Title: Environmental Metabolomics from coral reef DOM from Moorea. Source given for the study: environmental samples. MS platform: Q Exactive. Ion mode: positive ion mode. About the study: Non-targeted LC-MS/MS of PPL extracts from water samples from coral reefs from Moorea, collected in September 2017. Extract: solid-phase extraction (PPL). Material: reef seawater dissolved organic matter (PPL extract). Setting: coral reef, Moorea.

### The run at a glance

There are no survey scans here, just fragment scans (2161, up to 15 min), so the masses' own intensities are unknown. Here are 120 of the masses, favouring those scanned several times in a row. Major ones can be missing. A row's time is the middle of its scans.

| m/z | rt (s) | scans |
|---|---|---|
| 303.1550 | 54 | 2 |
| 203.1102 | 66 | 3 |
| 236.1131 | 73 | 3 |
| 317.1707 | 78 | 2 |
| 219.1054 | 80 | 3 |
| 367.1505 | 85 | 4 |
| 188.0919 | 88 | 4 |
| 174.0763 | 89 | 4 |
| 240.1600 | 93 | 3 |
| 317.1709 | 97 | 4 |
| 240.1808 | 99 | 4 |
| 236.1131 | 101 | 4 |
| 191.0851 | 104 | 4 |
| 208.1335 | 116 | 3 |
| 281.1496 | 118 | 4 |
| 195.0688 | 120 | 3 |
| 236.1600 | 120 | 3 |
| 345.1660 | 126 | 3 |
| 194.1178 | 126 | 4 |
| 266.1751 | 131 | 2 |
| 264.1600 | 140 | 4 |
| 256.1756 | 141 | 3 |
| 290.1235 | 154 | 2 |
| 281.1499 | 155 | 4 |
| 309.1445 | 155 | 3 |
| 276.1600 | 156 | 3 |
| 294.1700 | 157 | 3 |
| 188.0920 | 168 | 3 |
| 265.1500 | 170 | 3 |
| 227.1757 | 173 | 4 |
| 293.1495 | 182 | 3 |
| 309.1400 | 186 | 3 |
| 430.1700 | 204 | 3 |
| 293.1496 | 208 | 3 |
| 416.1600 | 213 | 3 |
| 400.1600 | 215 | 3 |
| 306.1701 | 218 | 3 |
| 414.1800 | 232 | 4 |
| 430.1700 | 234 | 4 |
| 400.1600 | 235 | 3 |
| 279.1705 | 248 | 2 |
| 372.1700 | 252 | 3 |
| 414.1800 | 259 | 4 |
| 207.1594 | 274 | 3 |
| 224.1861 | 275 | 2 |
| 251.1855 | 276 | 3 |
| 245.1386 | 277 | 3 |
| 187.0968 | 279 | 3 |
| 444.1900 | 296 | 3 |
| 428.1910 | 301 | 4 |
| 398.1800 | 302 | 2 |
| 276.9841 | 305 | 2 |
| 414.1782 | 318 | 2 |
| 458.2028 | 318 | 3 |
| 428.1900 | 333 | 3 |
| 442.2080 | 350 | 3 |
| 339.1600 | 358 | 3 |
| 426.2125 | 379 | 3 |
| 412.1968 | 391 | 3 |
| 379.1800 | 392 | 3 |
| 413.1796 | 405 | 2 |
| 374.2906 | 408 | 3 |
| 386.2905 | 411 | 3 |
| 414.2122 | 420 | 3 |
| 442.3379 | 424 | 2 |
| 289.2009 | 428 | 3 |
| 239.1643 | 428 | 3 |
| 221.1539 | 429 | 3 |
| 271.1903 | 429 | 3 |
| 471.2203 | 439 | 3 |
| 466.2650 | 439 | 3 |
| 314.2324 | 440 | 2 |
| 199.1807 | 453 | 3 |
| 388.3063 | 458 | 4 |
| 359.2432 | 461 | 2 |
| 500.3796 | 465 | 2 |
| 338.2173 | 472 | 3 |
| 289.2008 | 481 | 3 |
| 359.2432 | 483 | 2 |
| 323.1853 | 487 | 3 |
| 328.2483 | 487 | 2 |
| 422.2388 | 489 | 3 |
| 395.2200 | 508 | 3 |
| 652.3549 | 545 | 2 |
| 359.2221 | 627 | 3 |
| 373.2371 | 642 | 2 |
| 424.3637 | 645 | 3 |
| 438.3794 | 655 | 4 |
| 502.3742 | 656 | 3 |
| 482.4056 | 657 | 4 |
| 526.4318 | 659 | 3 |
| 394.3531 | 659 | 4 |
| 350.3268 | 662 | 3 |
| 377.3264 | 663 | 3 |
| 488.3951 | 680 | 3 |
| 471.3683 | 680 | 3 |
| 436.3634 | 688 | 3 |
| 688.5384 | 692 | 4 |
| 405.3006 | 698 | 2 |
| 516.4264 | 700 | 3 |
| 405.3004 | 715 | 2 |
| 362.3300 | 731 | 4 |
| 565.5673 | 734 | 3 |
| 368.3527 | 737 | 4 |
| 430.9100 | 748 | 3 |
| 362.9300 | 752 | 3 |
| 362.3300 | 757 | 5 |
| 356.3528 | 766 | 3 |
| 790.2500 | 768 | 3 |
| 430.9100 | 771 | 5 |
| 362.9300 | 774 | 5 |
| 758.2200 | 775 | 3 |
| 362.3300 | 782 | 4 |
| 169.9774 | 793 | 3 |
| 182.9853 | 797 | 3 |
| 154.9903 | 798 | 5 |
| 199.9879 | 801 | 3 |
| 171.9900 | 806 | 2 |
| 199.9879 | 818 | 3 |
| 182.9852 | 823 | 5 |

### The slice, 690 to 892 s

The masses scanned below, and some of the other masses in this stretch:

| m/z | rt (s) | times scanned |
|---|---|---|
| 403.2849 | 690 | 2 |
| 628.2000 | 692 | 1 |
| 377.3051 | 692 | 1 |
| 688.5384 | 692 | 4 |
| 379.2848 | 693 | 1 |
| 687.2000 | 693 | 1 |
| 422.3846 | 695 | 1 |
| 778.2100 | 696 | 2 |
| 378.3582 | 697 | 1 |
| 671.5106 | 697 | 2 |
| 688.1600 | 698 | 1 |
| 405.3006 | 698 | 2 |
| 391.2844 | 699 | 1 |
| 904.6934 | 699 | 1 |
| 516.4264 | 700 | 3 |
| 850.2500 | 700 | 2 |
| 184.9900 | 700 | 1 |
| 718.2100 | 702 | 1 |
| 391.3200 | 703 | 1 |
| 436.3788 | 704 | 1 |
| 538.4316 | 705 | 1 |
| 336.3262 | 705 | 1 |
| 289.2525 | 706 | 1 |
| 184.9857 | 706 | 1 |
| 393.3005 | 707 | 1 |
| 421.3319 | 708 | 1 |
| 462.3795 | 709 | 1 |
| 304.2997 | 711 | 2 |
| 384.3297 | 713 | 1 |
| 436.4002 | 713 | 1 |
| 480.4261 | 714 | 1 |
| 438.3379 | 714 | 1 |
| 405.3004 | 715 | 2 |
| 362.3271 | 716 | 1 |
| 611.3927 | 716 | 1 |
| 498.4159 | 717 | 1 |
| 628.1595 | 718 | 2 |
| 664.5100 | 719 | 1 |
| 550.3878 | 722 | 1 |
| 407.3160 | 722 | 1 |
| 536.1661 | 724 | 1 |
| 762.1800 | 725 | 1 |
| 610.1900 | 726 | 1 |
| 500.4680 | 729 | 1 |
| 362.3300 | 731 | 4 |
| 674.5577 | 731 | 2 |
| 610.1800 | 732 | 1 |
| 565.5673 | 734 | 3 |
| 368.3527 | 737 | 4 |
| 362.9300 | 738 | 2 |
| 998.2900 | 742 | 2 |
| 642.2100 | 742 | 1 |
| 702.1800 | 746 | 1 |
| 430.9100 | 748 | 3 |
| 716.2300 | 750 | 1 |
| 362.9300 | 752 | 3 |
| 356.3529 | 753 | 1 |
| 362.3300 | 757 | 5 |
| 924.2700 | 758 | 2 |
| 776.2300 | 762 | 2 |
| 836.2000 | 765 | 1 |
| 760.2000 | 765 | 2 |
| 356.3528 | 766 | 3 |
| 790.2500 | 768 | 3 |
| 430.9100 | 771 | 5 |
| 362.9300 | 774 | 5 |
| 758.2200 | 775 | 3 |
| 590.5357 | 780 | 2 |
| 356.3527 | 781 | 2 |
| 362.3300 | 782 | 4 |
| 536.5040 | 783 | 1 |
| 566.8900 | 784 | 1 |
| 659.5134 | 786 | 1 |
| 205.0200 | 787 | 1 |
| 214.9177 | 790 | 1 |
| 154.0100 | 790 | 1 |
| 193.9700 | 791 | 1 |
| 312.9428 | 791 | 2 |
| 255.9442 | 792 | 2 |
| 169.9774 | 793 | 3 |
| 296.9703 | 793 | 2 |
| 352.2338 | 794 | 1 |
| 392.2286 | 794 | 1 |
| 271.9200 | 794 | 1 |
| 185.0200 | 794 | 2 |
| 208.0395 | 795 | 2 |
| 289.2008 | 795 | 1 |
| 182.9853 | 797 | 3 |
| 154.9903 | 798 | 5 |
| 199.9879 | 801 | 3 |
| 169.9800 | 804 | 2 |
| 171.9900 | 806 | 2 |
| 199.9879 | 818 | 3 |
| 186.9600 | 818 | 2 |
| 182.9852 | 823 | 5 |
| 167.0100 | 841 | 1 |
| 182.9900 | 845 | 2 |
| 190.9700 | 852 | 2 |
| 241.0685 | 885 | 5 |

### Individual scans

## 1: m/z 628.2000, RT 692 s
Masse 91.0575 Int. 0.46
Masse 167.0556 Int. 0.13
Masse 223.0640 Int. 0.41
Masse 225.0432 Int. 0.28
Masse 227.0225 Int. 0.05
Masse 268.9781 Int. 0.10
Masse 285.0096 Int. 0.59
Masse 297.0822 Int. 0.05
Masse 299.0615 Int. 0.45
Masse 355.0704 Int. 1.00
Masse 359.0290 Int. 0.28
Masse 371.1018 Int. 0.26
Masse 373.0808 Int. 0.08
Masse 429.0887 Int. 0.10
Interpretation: Likely siloxane background ion. Confidence 0.95.

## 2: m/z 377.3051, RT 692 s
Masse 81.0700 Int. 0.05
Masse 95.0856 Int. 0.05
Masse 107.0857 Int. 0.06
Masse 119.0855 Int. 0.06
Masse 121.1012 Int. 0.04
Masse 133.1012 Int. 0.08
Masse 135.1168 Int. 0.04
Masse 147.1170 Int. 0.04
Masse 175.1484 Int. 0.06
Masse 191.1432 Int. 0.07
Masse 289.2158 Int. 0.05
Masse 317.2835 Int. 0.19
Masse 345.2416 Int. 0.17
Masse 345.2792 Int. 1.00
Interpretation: Ion formula C24H41O3+; adduct and structure open. Confidence 0.99.
Fragment ions:
  345.2792 C23H37O2+ (loss of CH4O)
  317.2835 C22H37O+ (loss of C2H4O2)
  289.2158 C19H29O2+ (loss of C5H12O)
  191.1432 C13H19O+
  175.1484 C13H19+
  147.1170 C11H15+
  135.1168 C10H15+
  133.1012 C10H13+
  121.1012 C9H13+
  119.0855 C9H11+
  107.0857 C8H11+
  95.0856 C7H11+
  81.0700 C6H9+

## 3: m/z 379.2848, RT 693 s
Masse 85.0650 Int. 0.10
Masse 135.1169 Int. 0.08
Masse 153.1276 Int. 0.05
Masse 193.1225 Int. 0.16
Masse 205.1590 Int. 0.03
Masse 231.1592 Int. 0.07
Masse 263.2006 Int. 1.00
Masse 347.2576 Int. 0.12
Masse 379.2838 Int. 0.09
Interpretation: Ion formula C23H39O4+; adduct and structure open. Confidence 0.94.
Fragment ions:
  379.2838 C23H39O4+ precursor
  347.2576 C22H35O3+ (loss of CH4O)
  263.2006 C17H27O2+
  231.1592 C12H23O4+
  193.1225 C12H17O2+
  153.1276 C10H17O+
  135.1169 C10H15+
  85.0650 C5H9O+

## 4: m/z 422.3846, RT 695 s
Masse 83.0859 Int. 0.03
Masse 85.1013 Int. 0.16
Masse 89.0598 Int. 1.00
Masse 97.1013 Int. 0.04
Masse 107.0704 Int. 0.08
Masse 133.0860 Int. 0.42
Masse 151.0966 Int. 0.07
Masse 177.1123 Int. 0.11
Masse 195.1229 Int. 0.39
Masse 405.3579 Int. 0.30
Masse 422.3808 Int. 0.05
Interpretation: [M+NH4]+ of C23H48O5; a weak lead is 2-[2-[2-(2-pentadecoxyethoxy)ethoxy]ethoxy]ethanol, CCCCCCCCCCCCCCCOCCOCCOCCOCCO or something close to it. Confidence 0.52.
Fragment ions:
  422.3808 C23H52NO5+ precursor
  405.3579 C23H49O5+ (loss of NH3)
  195.1229 C8H19O5+
  151.0966 C6H15O4+
  107.0704 C4H11O3+
  97.1013 C7H13+
  85.1013 C6H13+

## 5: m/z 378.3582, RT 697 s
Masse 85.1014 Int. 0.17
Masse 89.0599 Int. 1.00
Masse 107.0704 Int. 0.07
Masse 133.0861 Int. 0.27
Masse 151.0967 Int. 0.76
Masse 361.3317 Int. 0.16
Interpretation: [M+NH4]+ of C21H44O4; a weak lead is 2-[2-(2-pentadecoxyethoxy)ethoxy]ethanol, CCCCCCCCCCCCCCCOCCOCCOCCO or something close to it. Confidence 0.66. Class: Organooxygen compounds.
Fragment ions:
  361.3317 C21H45O4+ (loss of NH3)
  151.0967 C6H15O4+
  107.0704 C4H11O3+
  85.1014 C6H13+

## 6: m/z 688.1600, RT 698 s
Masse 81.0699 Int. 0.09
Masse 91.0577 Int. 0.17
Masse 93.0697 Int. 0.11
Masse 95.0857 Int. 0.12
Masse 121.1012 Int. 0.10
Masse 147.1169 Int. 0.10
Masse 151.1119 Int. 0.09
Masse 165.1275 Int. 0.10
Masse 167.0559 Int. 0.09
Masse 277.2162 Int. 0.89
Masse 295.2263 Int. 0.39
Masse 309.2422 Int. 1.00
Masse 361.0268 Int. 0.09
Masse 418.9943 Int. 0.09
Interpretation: Likely siloxane background ion. This scan alone may not settle the call. Confidence 0.93.

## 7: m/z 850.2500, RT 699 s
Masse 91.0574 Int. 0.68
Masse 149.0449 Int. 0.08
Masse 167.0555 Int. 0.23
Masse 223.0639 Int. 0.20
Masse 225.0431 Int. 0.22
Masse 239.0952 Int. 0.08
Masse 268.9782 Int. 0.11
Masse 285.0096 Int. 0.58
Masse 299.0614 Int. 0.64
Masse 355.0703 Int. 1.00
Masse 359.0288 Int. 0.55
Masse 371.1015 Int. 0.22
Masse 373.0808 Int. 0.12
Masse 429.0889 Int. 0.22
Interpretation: Likely siloxane background ion. Confidence 0.95.

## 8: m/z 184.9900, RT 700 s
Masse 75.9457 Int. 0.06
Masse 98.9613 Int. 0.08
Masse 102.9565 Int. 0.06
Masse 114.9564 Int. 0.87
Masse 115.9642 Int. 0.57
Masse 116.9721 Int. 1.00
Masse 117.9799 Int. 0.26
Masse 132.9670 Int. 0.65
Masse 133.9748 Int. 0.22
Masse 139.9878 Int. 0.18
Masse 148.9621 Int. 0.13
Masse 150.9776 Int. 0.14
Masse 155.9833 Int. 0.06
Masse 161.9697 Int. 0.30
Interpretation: Likely inorganic or metal-containing ion. Confidence 0.80.

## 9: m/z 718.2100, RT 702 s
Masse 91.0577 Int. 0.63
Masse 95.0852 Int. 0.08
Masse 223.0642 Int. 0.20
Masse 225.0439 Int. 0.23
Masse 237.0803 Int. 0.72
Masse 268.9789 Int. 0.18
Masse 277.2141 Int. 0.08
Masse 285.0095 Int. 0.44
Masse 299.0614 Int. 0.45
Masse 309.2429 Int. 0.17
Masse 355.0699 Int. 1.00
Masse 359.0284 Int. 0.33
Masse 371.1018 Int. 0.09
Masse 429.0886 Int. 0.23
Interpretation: Likely siloxane background ion. Confidence 0.95.

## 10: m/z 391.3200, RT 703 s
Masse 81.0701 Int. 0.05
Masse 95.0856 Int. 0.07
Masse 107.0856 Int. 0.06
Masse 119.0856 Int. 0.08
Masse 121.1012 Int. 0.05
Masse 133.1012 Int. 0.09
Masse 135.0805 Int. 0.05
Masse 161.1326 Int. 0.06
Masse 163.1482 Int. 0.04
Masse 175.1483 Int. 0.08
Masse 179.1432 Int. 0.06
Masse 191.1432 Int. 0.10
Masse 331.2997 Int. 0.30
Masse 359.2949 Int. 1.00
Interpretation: Ion formula C25H43O3+; adduct and structure open. Confidence 0.96.
Fragment ions:
  359.2949 C24H39O2+ (loss of CH4O)
  331.2997 C23H39O+ (loss of C2H4O2)
  191.1432 C13H19O+
  179.1432 C12H19O+
  175.1483 C13H19+
  163.1482 C12H19+
  161.1326 C12H17+
  135.0805 C9H11O+
  133.1012 C10H13+
  121.1012 C9H13+
  119.0856 C9H11+
  107.0856 C8H11+
  95.0856 C7H11+
  81.0701 C6H9+

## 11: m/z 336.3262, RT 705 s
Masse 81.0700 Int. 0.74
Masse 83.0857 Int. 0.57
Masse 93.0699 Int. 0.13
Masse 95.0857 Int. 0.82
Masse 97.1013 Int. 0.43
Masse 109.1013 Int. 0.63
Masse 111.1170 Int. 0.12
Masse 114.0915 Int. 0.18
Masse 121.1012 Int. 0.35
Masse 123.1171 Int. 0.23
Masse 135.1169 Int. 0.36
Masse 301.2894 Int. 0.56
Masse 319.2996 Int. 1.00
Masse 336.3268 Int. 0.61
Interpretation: Likely formula C22H41NO ([M+H]+, ion C22H42NO+). Confidence 0.94.
Fragment ions:
  336.3268 C22H42NO+ precursor
  319.2996 C22H39O+ (loss of NH3)
  301.2894 C22H37+ (loss of H2O + NH3)
  135.1169 C10H15+
  123.1171 C9H15+
  121.1012 C9H13+
  114.0915 C6H12NO+
  111.1170 C8H15+
  109.1013 C8H13+
  97.1013 C7H13+
  95.0857 C7H11+
  93.0699 C7H9+
  83.0857 C6H11+
  81.0700 C6H9+

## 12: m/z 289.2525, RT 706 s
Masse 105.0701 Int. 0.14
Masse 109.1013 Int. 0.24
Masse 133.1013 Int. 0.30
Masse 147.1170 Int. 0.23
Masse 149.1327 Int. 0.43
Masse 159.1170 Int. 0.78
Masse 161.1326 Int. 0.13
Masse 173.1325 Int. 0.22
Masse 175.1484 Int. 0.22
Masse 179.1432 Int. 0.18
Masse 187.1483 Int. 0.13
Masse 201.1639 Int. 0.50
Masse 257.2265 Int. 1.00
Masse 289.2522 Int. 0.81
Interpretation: Ion formula C20H33O+; adduct and structure open. Confidence 1.00.
Fragment ions:
  289.2522 C20H33O+ precursor
  257.2265 C19H29+ (loss of CH4O)
  201.1639 C15H21+ (loss of C5H12O)
  187.1483 C14H19+
  179.1432 C12H19O+
  175.1484 C13H19+
  173.1325 C13H17+
  161.1326 C12H17+
  159.1170 C12H15+
  149.1327 C11H17+
  147.1170 C11H15+
  133.1013 C10H13+
  109.1013 C8H13+
  105.0701 C8H9+

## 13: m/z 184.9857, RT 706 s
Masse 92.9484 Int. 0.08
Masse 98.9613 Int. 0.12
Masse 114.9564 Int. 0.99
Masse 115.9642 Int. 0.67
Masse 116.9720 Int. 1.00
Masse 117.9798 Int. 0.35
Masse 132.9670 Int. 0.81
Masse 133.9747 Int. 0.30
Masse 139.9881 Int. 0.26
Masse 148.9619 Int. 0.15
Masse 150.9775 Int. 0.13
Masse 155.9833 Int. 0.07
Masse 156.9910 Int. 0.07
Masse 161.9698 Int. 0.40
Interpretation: Likely inorganic or metal-containing ion. Confidence 0.80.

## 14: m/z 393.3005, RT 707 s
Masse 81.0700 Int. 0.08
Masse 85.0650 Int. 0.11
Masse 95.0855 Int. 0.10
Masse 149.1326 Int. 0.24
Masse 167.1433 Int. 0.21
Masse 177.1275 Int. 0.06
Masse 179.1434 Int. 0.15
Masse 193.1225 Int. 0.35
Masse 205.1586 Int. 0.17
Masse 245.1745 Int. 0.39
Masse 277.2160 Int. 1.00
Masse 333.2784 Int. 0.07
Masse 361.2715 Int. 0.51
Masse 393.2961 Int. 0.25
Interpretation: Ion formula C24H41O4+; adduct and structure open. Confidence 0.90.
Fragment ions:
  393.2961 C24H41O4+ precursor
  333.2784 C22H37O2+ (loss of C2H4O2)
  277.2160 C18H29O2+
  245.1745 C13H25O4+
  205.1586 C14H21O+
  193.1225 C12H17O2+
  179.1434 C12H19O+
  177.1275 C12H17O+
  167.1433 C11H19O+
  149.1326 C11H17+
  95.0855 C7H11+
  85.0650 C5H9O+
  81.0700 C6H9+

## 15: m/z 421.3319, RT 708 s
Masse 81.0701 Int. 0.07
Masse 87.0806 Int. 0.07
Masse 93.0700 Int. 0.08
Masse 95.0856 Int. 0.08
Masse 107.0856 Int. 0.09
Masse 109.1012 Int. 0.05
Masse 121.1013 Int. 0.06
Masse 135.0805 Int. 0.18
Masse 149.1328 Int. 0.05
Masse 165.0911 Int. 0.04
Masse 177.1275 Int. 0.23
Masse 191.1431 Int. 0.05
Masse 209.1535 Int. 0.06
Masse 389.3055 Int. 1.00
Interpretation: Ion formula C26H45O4+; adduct and structure open. Confidence 0.94.
Fragment ions:
  389.3055 C25H41O3+ (loss of CH4O)
  209.1535 C13H21O2+
  191.1431 C13H19O+
  177.1275 C12H17O+
  165.0911 C10H13O2+
  149.1328 C11H17+
  135.0805 C9H11O+
  121.1013 C9H13+
  109.1012 C8H13+
  107.0856 C8H11+
  95.0856 C7H11+
  93.0700 C7H9+
  87.0806 C5H11O+
  81.0701 C6H9+

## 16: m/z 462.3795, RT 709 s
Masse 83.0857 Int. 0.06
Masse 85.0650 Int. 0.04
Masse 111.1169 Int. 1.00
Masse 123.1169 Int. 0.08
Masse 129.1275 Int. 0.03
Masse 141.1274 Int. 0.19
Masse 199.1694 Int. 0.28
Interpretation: Tentative composition C25H52NO6+. Confidence 0.71.
Fragment ions:
  199.1694 C12H23O2+
  141.1274 C9H17O+
  123.1169 C9H15+
  111.1169 C8H15+
  85.0650 C5H9O+
  83.0857 C6H11+

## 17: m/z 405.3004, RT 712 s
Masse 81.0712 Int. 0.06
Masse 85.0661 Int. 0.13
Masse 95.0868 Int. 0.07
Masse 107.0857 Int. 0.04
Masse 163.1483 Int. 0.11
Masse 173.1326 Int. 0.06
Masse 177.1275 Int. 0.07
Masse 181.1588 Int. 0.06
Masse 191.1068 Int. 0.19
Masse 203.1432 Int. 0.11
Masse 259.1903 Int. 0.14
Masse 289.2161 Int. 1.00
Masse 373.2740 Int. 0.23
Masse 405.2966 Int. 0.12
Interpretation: Likely formula C25H40O4 ([M+H]+, ion C25H41O4+). Confidence 0.90.
Fragment ions:
  405.2966 C25H41O4+ precursor
  373.2740 C24H37O3+ (loss of CH4O)
  289.2161 C19H29O2+
  259.1903 C14H27O4+
  203.1432 C14H19O+
  191.1068 C12H15O2+
  181.1588 C12H21O+
  177.1275 C12H17O+
  173.1326 C13H17+
  163.1483 C12H19+
  107.0857 C8H11+

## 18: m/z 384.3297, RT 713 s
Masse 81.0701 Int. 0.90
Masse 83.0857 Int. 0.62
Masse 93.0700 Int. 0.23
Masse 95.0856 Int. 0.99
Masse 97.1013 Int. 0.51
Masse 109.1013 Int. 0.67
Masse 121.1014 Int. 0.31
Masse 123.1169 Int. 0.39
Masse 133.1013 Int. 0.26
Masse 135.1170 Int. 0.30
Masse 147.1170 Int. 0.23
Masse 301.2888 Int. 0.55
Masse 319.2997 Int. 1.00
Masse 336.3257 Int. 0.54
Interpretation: Likely formula C23H45NOS ([M+H]+, ion C23H46NOS+). Confidence 0.85.
Fragment ions:
  336.3257 C22H42NO+ (loss of CH4S)
  319.2997 C22H39O+
  301.2888 C22H37+
  147.1170 C11H15+
  135.1170 C10H15+
  133.1013 C10H13+
  123.1169 C9H15+
  121.1014 C9H13+
  109.1013 C8H13+
  97.1013 C7H13+
  95.0856 C7H11+
  93.0700 C7H9+
  83.0857 C6H11+
  81.0701 C6H9+

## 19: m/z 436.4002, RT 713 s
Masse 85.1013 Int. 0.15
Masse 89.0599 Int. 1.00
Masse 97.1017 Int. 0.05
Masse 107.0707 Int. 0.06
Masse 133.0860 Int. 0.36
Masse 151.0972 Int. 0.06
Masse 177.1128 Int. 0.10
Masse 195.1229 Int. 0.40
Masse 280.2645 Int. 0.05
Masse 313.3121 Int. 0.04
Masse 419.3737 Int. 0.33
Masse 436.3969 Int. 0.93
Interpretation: Precursor loses NH3 to 419.3737. By mass alone: 133.0860 C6H13O3+, 107.0707 C4H11O3+, 89.0599 C4H9O2+, 85.1013 C6H13+. No confident formula. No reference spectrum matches.

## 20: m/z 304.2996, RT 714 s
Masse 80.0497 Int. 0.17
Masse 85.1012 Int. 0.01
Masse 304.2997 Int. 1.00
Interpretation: Cetylpyridinium, CCCCCCCCCCCCCCCC[n+]1ccccc1 or a close isomer (C21H38N, [M]+). Confidence 0.97. Class: Pyridines and derivatives.
Fragment ions:
  304.2997 C21H38N+ precursor
  80.0497 C5H6N+

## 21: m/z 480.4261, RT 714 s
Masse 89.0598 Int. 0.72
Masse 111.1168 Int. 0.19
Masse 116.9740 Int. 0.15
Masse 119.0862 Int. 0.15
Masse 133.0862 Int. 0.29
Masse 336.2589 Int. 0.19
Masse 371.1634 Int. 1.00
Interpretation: Ion formula C26H58NO6+; adduct and structure open. This scan alone may not settle the call. Confidence 0.98.
Fragment ions:
  119.0862 C9H11+
  111.1168 C8H15+

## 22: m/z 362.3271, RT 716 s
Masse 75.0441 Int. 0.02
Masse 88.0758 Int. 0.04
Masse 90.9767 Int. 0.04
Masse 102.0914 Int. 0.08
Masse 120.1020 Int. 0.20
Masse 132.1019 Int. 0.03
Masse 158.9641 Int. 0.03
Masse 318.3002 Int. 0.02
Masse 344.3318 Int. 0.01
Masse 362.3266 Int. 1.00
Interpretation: Likely formula C20H44NO4 ([M]+, ion C20H44NO4+). Confidence 0.96.
Candidates for C20H44NO4 [M]+, with the chance of each:
  CCCCCCCCCCCCOCC(O)C[N+](C)(CCO)CCO: 21%
  not listed: 79%
Fragment ions:
  362.3266 C20H44NO4+ precursor
  318.3002 C18H40NO3+ (loss of C2H4O)
  132.1019 C6H14NO2+
  120.1020 C5H14NO2+
  102.0914 C5H12NO+
  88.0758 C4H10NO+
  75.0441 C3H7O2+

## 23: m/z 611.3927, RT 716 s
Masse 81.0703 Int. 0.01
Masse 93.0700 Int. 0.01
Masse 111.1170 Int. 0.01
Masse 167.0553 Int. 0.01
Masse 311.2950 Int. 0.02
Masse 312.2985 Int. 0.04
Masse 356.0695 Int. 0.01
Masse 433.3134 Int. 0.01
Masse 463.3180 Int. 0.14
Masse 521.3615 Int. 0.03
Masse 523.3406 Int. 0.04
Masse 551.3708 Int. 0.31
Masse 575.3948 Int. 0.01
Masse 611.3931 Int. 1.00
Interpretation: Likely formula C35H56O7 ([M+Na]+, ion C35H56NaO7+). Confidence 0.94.
Fragment ions:
  611.3931 C35H56NaO7+ precursor
  551.3708 C33H52NaO5+ (loss of C2H4O2)
  523.3406 C31H48NaO5+ (loss of C4H8O2)
  463.3180 C29H44NaO3+
  311.2950 C20H39O2+

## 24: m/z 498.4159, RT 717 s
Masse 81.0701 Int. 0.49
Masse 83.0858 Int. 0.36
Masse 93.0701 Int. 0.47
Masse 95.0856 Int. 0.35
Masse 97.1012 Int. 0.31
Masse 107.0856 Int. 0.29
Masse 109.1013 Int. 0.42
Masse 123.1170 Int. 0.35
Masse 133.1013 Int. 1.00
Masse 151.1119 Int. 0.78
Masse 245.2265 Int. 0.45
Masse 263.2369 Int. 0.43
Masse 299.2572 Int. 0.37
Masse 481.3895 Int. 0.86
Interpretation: Likely formula C29H52O5 ([M+NH4]+, ion C29H56NO5+). Confidence 0.99.
Fragment ions:
  481.3895 C29H53O5+ (loss of NH3)
  263.2369 C18H31O+
  245.2265 C18H29+
  151.1119 C10H15O+
  133.1013 C10H13+
  123.1170 C9H15+
  109.1013 C8H13+
  107.0856 C8H11+
  97.1012 C7H13+
  95.0856 C7H11+
  93.0701 C7H9+
  83.0858 C6H11+
  81.0701 C6H9+

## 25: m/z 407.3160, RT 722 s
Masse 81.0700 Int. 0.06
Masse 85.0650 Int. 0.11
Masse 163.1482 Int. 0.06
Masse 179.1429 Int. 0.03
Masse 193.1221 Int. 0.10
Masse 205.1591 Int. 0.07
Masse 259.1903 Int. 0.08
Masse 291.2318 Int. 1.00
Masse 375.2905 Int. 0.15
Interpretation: Ion formula C25H43O4+; adduct and structure open. Confidence 0.95.
Fragment ions:
  375.2905 C24H39O3+ (loss of CH4O)
  291.2318 C19H31O2+
  259.1903 C14H27O4+
  205.1591 C14H21O+
  193.1221 C12H17O2+
  163.1482 C12H19+
  85.0650 C5H9O+
  81.0700 C6H9+

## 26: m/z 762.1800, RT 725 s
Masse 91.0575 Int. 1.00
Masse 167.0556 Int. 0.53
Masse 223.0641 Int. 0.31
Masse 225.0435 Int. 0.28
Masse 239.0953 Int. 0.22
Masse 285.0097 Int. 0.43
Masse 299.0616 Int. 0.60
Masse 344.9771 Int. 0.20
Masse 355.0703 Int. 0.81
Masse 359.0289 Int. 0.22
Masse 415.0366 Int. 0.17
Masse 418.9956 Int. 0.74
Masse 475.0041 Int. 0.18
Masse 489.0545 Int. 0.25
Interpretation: Likely siloxane background ion. Confidence 0.95.

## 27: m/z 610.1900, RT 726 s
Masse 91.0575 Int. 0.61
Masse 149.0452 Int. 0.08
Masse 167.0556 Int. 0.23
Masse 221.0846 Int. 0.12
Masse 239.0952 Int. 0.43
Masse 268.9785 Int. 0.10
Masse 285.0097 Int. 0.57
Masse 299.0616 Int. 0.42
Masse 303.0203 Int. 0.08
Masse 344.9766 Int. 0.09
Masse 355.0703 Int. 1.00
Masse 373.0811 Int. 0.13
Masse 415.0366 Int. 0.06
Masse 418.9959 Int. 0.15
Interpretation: Likely siloxane background ion. Confidence 0.95.

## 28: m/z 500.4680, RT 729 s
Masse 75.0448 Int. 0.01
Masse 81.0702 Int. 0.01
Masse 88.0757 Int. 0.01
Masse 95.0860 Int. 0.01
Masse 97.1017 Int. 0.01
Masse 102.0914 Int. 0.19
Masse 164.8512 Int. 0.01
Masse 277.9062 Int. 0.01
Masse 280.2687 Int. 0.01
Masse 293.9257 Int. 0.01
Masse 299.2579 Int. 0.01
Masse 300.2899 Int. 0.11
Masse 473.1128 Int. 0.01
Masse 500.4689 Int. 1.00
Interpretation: Tentative composition C30H62NO4+. Confidence 0.75.
Fragment ions:
  500.4689 C30H62NO4+ precursor
  300.2899 C18H38NO2+
  299.2579 C18H35O3+
  102.0914 C5H12NO+
  97.1017 C7H13+
  95.0860 C7H11+
  88.0757 C4H10NO+
  81.0702 C6H9+
  75.0448 C3H7O2+

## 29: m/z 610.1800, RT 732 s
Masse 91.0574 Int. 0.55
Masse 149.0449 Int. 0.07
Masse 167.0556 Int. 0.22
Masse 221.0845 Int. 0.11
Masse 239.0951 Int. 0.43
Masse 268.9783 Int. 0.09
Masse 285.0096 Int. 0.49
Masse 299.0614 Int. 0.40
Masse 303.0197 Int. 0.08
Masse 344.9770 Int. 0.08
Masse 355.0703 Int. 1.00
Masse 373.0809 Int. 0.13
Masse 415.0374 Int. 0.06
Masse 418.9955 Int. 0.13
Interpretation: Likely siloxane background ion. Confidence 0.95.

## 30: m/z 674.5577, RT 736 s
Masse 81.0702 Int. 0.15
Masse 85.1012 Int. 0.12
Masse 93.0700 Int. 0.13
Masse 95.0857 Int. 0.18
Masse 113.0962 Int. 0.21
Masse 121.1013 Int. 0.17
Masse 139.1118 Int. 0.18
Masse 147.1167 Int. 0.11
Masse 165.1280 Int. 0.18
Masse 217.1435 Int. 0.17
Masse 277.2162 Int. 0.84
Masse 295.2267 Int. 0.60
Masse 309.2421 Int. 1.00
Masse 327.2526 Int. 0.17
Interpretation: Likely formula C38H72O8 ([M+NH4]+, ion C38H76NO8+). Confidence 0.97.
Fragment ions:
  327.2526 C19H35O4+
  309.2421 C19H33O3+
  295.2267 C18H31O3+
  277.2162 C18H29O2+
  217.1435 C11H21O4+
  165.1280 C11H17O+
  147.1167 C11H15+
  139.1118 C9H15O+
  121.1013 C9H13+
  113.0962 C7H13O+
  95.0857 C7H11+
  93.0700 C7H9+
  85.1012 C6H13+
  81.0702 C6H9+

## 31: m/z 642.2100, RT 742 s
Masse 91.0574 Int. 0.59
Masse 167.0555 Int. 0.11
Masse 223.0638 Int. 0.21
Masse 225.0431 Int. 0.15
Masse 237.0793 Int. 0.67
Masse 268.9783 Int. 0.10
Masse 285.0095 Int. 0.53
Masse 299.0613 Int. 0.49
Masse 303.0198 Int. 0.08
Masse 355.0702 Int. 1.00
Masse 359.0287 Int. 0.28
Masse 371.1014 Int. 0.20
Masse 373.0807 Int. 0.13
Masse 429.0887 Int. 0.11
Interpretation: Likely siloxane background ion. Confidence 0.95.

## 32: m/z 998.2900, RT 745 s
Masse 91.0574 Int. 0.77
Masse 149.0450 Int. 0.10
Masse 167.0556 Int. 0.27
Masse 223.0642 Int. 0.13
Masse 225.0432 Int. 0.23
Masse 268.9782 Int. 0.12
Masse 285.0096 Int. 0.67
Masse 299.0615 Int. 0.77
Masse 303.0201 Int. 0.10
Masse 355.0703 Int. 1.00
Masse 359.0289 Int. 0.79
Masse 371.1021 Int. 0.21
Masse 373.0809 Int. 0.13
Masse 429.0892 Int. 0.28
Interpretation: Likely siloxane background ion. Confidence 0.95.

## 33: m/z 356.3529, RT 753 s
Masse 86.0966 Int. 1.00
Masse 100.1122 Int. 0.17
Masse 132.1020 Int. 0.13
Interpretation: Likely formula C22H45NO2 ([M+H]+, ion C22H46NO2+). Confidence 0.99.
Fragment ions:
  132.1020 C6H14NO2+
  100.1122 C6H14N+
  86.0966 C5H12N+

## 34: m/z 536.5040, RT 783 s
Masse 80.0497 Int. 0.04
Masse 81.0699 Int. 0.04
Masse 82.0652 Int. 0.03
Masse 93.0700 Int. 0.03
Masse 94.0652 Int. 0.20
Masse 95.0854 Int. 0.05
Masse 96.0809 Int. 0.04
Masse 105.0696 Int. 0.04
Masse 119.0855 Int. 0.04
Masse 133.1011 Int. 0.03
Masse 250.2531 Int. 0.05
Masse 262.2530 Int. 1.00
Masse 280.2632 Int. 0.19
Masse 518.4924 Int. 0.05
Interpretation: Likely formula C34H65NO3 ([M+H]+, ion C34H66NO3+). Confidence 0.99.
Fragment ions:
  518.4924 C34H64NO2+ (loss of H2O)
  280.2632 C18H34NO+
  262.2530 C18H32N+
  250.2531 C17H32N+
  95.0854 C7H11+
  94.0652 C6H8N+

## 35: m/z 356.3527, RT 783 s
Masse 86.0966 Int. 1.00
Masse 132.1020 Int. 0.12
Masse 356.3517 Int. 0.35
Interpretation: Likely formula C22H45NO2 ([M+H]+, ion C22H46NO2+). Confidence 0.99.
Fragment ions:
  356.3517 C22H46NO2+ precursor
  132.1020 C6H14NO2+
  86.0966 C5H12N+

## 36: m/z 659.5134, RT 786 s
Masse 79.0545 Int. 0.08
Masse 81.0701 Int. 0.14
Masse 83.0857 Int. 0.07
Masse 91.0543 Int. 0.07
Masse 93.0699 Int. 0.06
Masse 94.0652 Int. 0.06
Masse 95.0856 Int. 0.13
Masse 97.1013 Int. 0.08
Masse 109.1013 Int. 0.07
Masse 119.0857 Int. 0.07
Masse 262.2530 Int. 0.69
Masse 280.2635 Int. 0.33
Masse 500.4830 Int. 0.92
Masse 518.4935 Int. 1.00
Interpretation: Likely formula C36H71N2O6P ([M+H]+, ion C36H72N2O6P+). Confidence 1.00.
Fragment ions:
  518.4935 C34H64NO2+
  500.4830 C34H62NO+
  280.2635 C18H34NO+
  262.2530 C18H32N+
  119.0857 C9H11+
  109.1013 C8H13+
  97.1013 C7H13+
  95.0856 C7H11+
  94.0652 C6H8N+
  93.0699 C7H9+
  91.0543 C7H7+
  83.0857 C6H11+
  81.0701 C6H9+
  79.0545 C6H7+

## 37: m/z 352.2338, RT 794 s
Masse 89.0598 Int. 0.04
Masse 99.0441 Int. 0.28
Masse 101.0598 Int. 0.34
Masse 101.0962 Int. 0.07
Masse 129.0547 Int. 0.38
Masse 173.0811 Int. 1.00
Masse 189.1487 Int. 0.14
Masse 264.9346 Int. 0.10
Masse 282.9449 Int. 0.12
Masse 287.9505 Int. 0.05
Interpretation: Likely formula C16H30O7 ([M+NH4]+, ion C16H34NO7+). Confidence 0.97.
Candidates for C16H30O7 [M+NH4]+, with the chance of each:
  CCCCOCCOCCOCCOC(=O)CCCC(=O)OC (in silico): 18%
  not listed: 82%
Fragment ions:
  189.1487 C10H21O3+
  173.0811 C8H13O4+
  129.0547 C6H9O3+
  101.0962 C6H13O+
  101.0598 C5H9O2+
  99.0441 C5H7O2+

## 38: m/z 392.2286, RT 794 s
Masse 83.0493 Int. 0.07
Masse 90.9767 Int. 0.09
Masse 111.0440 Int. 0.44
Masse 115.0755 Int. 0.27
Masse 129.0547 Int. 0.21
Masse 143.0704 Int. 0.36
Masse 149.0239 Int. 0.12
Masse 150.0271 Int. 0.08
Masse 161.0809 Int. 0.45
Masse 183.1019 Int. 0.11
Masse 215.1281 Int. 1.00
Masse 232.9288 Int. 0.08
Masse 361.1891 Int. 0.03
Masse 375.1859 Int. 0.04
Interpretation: Likely formula C18H30O8 ([M+NH4]+, ion C18H34NO8+). Confidence 0.98.
Candidates for C18H30O8 [M+NH4]+, with the chance of each:
  COC(=O)CCCCC(=O)OCCCCOC(=O)CCCCC(=O)OC: 16%
  not listed: 84%
Fragment ions:
  215.1281 C11H19O4+
  183.1019 C10H15O3+
  161.0809 C7H13O4+
  149.0239 C8H5O3+
  143.0704 C7H11O3+
  129.0547 C6H9O3+
  115.0755 C6H11O2+
  111.0440 C6H7O2+
  83.0493 C5H7O+

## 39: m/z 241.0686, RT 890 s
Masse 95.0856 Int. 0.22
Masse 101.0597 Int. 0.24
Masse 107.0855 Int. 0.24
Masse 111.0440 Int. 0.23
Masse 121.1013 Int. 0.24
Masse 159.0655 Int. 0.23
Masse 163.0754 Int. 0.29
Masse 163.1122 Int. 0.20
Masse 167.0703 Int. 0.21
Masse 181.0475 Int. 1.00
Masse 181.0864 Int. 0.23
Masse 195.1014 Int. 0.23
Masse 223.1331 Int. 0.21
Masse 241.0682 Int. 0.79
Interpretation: Likely formula C9H14O6 ([M+Na]+, ion C9H14NaO6+). Confidence 0.99.
Candidates for C9H14O6 [M+Na]+, with the chance of each:
  triacetin, CC(=O)OCC(COC(C)=O)OC(C)=O: 16%
  not listed: 84%
Fragment ions:
  241.0682 C9H14NaO6+ precursor
  181.0475 C7H10NaO4+ (loss of C2H4O2)
  167.0703 C9H11O3+
  159.0655 C7H11O4+ (loss of C2H3NaO2)
  111.0440 C6H7O2+
  101.0597 C5H9O2+
  95.0856 C7H11+

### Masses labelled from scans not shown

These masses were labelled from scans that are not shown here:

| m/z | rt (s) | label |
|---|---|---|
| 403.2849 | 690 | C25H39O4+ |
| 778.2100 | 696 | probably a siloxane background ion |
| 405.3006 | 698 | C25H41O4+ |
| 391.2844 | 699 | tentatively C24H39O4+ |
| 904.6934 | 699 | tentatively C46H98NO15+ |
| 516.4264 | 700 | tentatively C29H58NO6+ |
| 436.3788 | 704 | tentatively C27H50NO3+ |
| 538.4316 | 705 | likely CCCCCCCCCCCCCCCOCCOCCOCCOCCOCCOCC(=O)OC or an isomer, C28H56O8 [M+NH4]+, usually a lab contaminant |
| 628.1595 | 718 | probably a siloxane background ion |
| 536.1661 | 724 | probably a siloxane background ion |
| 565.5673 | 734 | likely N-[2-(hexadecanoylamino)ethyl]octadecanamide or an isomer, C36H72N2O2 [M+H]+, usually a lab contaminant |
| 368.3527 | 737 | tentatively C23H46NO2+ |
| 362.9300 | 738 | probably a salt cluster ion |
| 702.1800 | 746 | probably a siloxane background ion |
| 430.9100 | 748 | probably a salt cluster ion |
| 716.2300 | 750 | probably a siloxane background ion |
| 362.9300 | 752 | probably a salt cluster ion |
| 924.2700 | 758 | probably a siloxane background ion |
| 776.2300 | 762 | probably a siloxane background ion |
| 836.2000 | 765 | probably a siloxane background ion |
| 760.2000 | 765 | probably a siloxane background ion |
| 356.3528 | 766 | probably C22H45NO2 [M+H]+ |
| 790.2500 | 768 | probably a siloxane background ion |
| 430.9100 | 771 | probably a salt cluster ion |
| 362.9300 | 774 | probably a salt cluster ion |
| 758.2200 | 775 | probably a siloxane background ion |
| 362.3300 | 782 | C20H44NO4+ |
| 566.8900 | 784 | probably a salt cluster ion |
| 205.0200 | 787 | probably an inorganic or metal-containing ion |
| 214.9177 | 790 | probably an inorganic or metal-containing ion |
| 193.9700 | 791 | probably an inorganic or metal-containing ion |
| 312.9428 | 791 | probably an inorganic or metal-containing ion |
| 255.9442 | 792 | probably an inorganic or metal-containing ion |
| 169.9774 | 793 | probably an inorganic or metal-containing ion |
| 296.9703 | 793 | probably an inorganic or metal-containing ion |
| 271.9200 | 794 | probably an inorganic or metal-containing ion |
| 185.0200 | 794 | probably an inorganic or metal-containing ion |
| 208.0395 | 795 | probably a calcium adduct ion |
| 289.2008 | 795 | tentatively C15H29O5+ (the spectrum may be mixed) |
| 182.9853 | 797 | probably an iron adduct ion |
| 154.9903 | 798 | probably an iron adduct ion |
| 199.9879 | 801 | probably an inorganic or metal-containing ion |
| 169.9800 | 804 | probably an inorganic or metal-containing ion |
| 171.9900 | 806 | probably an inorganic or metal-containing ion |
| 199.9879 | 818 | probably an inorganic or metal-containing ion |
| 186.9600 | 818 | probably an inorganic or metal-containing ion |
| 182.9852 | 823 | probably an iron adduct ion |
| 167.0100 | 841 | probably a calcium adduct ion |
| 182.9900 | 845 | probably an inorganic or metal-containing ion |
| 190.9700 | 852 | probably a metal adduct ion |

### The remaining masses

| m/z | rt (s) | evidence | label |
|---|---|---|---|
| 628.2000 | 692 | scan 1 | probably a siloxane background ion |
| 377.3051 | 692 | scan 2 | C24H41O3+ |
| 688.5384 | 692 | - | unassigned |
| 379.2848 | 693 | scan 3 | C23H39O4+ |
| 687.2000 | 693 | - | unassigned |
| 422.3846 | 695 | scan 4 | tentatively 2-[2-[2-(2-pentadecoxyethoxy)ethoxy]ethoxy]ethanol or an isomer, C23H48O5 [M+NH4]+, usually a lab contaminant |
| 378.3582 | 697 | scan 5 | tentatively 2-[2-(2-pentadecoxyethoxy)ethoxy]ethanol or an isomer, C21H44O4 [M+NH4]+, usually a lab contaminant |
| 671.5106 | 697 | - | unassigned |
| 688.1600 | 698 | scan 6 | probably a siloxane background ion |
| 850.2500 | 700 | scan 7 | probably a siloxane background ion |
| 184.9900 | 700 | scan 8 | probably an inorganic or metal-containing ion |
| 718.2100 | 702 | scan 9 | probably a siloxane background ion |
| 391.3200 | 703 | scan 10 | C25H43O3+ |
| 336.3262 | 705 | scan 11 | probably C22H41NO [M+H]+ |
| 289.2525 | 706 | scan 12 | C20H33O+ |
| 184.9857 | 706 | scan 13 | probably an inorganic or metal-containing ion |
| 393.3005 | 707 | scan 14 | C24H41O4+ |
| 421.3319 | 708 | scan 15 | C26H45O4+ |
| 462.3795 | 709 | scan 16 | tentatively C25H52NO6+ |
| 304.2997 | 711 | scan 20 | Cetylpyridinium or an isomer, C21H38N [M]+, usually a lab contaminant |
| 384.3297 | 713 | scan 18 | probably C23H45NOS [M+H]+ |
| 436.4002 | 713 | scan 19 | unassigned |
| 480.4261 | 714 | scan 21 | probably C26H58NO6+ |
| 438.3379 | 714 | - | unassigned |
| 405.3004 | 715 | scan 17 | probably C25H40O4 [M+H]+ |
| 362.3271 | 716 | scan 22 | probably C20H44NO4 [M]+ |
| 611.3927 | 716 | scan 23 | probably C35H56O7 [M+Na]+ |
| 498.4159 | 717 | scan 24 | probably C29H52O5 [M+NH4]+ |
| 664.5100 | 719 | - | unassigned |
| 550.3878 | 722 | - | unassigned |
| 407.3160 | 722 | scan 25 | C25H43O4+ |
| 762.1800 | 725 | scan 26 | probably a siloxane background ion |
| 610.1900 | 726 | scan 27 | probably a siloxane background ion |
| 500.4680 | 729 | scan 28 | tentatively C30H62NO4+ |
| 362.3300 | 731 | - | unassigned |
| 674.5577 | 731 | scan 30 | probably C38H72O8 [M+NH4]+ |
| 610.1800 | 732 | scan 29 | probably a siloxane background ion |
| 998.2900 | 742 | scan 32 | probably a siloxane background ion |
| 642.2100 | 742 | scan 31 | probably a siloxane background ion |
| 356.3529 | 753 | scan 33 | probably C22H45NO2 [M+H]+ |
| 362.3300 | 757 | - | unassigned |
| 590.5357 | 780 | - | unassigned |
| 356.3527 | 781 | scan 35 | probably C22H45NO2 [M+H]+ |
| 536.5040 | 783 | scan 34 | probably C34H65NO3 [M+H]+ |
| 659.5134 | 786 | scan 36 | probably C36H71N2O6P [M+H]+ |
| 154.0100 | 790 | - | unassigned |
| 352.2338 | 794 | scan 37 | probably C16H30O7 [M+NH4]+ |
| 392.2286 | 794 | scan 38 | probably C18H30O8 [M+NH4]+ |
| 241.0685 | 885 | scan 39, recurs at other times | probably C9H14O6 [M+Na]+ (perhaps background, or a peak's tail) |